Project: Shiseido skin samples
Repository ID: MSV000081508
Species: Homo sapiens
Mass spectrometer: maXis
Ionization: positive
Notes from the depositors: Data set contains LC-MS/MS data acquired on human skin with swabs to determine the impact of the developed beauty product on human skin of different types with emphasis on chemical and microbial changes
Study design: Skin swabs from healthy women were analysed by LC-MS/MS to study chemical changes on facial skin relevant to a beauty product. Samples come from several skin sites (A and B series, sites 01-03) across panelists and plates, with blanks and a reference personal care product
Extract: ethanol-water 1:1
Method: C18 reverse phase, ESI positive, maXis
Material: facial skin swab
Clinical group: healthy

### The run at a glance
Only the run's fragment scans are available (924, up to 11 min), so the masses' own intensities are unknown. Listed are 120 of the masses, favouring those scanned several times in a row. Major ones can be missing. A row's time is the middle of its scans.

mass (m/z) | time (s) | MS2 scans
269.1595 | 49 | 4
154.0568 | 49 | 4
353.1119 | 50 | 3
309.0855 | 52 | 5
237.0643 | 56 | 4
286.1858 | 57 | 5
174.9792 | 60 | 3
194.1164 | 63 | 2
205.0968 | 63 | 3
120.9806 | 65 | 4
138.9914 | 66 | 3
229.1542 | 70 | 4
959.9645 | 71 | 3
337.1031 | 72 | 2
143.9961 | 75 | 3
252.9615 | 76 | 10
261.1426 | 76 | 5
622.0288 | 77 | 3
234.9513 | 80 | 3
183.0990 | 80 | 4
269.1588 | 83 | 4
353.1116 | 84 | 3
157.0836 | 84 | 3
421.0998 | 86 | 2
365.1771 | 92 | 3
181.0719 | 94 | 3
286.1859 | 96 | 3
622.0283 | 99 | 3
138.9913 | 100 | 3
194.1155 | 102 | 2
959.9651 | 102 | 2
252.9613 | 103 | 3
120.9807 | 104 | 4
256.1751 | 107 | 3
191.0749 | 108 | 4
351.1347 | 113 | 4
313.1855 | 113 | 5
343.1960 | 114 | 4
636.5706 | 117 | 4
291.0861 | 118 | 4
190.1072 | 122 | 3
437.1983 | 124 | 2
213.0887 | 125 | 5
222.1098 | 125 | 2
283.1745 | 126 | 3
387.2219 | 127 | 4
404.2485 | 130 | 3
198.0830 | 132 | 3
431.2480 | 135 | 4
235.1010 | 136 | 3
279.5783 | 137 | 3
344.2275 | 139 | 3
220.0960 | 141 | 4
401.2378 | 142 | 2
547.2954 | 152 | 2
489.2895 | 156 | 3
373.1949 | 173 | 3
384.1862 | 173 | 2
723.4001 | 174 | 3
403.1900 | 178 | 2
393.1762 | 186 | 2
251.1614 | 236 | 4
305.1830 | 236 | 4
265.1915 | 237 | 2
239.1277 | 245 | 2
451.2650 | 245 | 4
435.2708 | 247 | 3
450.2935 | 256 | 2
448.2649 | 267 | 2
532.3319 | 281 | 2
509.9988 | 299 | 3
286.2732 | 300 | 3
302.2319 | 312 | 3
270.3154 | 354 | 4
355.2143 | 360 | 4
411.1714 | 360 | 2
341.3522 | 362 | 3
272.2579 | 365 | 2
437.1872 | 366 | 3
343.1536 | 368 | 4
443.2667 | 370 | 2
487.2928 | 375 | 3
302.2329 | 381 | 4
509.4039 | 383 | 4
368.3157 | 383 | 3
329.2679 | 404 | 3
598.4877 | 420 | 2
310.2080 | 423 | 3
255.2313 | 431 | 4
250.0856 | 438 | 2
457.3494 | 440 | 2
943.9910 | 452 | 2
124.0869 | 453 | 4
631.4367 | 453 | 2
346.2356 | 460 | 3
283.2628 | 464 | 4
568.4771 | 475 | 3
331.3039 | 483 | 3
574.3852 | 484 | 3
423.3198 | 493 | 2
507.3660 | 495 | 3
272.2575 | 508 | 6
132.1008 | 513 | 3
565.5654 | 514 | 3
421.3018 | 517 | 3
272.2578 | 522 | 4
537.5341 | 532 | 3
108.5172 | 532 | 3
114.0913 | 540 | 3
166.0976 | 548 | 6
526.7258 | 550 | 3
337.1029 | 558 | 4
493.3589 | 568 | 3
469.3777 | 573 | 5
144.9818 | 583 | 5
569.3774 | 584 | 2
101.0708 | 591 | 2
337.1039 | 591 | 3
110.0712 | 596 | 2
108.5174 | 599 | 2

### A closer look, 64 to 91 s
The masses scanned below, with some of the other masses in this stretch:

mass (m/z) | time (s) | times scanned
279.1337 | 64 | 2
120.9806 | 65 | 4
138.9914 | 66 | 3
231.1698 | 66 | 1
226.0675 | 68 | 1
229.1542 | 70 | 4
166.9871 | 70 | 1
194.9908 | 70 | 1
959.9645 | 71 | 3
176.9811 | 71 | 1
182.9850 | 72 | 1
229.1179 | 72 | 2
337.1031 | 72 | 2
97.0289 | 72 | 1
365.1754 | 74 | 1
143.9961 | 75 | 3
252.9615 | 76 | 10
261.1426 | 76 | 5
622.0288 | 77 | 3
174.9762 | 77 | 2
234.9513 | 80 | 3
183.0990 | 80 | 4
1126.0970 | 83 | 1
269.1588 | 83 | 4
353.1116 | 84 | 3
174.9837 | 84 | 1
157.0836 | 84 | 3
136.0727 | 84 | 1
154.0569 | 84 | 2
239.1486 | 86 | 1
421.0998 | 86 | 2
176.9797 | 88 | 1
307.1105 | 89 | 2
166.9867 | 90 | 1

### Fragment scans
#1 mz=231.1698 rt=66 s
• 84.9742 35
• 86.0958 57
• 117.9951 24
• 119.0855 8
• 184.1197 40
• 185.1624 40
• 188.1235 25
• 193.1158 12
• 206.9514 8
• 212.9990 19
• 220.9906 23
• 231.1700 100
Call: Neutral losses: CH2O2 to 185.1624. By mass alone: 86.0958 C5H12N+. Often a marker: 86.0958 (leucine or isoleucine immonium); isomers are possible.

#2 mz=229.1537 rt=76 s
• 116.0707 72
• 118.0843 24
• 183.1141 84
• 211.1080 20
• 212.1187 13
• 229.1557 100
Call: Ion C11H21N2O3+, likely [M+H]+ of C11H20N2O3; structure open. (p = 0.98).
Peak formulas, by exact mass:
- 116.0707 C5H10NO2+
- 183.1141 C9H15N2O2+ loss of C2H6O
- 229.1557 C11H21N2O3+ precursor

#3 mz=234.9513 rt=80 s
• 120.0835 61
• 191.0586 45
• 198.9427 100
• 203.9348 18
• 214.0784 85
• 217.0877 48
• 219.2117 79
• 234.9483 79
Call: Reads as inorganic or metal-containing ion. A better scan would help confirm this. (p = 0.77)

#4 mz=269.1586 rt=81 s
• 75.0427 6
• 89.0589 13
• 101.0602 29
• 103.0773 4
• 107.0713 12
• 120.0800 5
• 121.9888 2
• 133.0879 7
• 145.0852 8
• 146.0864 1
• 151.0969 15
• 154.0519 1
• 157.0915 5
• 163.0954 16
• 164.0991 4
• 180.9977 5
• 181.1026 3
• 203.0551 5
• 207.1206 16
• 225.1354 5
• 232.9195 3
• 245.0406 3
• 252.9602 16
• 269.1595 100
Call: By mass alone: 103.0773 C5H11O2+, 89.0589 C4H9O2+, 75.0427 C3H7O2+. Often a marker: 89.0589 (polyethylene glycol unit); isomers are possible.

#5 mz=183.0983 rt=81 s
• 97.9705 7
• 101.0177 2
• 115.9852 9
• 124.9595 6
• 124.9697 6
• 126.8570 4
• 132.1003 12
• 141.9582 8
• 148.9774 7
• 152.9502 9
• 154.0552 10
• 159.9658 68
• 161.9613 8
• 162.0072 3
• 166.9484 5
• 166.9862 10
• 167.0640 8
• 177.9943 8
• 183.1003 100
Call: Reads as inorganic or metal-containing ion. A better scan would help confirm this. (p = 0.77)

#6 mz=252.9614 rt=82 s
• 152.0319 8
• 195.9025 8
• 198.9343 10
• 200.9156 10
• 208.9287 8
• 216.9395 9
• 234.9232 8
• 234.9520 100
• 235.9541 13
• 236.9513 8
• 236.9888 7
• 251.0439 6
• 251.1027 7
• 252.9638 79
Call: Reads as inorganic or metal-containing ion. (p = 0.80)

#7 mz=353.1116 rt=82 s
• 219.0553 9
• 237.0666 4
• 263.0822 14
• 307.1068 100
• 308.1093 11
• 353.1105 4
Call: Best ion formula, uncertain: C19H17N2O5+. A better scan would help confirm this. (p = 0.74).
Peak formulas, by exact mass:
- 263.0822 C16H11N2O2+ loss of C3H6O3
- 307.1068 C18H15N2O3+ loss of CH2O2
- 353.1105 C19H17N2O5+ precursor

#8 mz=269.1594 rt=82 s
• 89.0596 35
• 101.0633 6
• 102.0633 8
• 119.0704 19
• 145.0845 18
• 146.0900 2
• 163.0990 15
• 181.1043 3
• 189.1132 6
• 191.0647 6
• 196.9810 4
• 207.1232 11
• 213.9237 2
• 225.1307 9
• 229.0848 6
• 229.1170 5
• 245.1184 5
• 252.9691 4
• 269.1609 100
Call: Ion C11H25O7+, likely [M+H]+ of C11H24O7; structure open. (p = 0.87).
Peak formulas, by exact mass:
- 89.0596 C4H9O2+
- 119.0704 C5H11O3+
- 145.0845 C7H13O3+
- 189.1132 C9H17O4+
- 207.1232 C9H19O5+ loss of C2H6O2
- 269.1609 C11H25O7+ precursor
Candidates for C11H24O7 [M+H]+, with the chance of each:
- 11% OCCOCCOCCOCOCCOCCO
- 8% 1,3-bis[2-(2-hydroxyethoxy)ethoxy]propan-2-ol, OCCOCCOCC(O)COCCOCCO
- 6% OCCOCCOCCOCC(CO)(CO)CO
- 5% OCCOCCOCCOCCOCC(O)CO
- 70% not listed

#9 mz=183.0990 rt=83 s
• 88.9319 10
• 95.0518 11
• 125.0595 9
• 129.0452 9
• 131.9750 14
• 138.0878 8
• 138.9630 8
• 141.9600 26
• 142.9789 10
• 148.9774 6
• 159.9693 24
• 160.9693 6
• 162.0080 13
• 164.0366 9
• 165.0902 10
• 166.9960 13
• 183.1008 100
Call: Reads as inorganic or metal-containing ion. A better scan would help confirm this. (p = 0.78)

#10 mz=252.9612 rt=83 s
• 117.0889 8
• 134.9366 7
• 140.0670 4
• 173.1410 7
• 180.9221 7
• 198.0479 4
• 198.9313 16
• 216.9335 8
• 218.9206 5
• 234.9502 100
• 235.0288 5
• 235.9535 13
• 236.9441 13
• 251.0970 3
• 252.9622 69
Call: Reads as inorganic or metal-containing ion. (p = 0.80)

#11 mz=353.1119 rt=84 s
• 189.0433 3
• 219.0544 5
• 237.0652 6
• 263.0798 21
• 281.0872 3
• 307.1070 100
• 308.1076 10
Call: Best ion formula, uncertain: C19H17N2O5+. A better scan would help confirm this. (p = 0.74).
Peak formulas, by exact mass:
- 237.0652 C14H9N2O2+
- 263.0798 C16H11N2O2+ loss of C3H6O3
- 307.1070 C18H15N2O3+ loss of CH2O2

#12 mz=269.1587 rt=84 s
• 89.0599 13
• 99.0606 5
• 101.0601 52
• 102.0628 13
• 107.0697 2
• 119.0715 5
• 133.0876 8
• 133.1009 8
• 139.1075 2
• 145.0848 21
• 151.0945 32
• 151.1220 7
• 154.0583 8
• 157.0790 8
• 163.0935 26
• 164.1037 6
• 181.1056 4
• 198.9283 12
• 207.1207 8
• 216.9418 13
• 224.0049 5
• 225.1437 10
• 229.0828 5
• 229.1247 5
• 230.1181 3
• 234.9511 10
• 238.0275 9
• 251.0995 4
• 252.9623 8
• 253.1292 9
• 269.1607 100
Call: Best ion formula, uncertain: C11H25O7+. A better scan would help confirm this.

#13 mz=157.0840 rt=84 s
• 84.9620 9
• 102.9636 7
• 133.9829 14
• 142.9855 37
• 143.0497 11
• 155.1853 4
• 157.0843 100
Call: Reads as inorganic or metal-containing ion. A better scan would help confirm this. (p = 0.76)

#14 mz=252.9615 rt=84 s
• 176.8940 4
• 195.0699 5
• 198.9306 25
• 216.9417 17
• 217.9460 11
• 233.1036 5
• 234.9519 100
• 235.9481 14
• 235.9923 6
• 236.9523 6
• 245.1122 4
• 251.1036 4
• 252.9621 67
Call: Reads as inorganic or metal-containing ion. (p = 0.80)

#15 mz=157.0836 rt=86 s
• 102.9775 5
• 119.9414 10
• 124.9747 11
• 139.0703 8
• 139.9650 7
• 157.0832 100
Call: Best ion formula, uncertain: C6H14NaO3+. This ion alone may not settle the call.

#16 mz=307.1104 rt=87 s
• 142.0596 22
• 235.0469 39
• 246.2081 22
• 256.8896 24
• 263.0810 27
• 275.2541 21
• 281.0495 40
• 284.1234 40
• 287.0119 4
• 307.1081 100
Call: Best ion formula, uncertain: C18H15N2O3+. Possibly formed in the source. Some main peaks are unassigned, so the spectrum may be mixed.

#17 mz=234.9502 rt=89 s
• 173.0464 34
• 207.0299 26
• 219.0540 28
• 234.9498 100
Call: Reads as inorganic or metal-containing ion. A better scan would help confirm this. (p = 0.70)

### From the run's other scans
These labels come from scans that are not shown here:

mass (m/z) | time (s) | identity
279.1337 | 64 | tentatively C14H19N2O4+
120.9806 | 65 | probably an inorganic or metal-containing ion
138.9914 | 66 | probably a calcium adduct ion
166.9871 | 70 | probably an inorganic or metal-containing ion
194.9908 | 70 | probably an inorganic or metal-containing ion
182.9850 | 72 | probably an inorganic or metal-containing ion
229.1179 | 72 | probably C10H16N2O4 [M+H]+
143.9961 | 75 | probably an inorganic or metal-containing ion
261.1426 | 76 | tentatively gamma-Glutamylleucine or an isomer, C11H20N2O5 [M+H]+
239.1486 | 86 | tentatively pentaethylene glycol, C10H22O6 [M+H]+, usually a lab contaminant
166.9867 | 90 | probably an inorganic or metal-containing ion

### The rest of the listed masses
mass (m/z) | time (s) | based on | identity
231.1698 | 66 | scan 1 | unknown
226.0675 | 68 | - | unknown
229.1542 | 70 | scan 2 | probably C11H20N2O3 [M+H]+
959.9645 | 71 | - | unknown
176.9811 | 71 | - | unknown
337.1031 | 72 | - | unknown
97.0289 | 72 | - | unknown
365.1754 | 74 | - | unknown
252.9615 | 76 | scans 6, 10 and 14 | probably an inorganic or metal-containing ion
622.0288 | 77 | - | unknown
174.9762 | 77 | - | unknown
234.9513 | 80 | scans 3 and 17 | probably an inorganic or metal-containing ion
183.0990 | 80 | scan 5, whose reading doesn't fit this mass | unknown
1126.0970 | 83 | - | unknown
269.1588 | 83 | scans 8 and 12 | probably C11H24O7 [M+H]+
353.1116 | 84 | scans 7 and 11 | tentatively C19H17N2O5+
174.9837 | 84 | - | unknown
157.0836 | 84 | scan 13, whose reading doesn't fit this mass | unknown
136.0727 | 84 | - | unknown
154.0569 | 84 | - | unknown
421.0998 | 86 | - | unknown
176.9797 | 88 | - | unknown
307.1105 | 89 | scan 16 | tentatively C18H15N2O3+ (the spectrum may be mixed)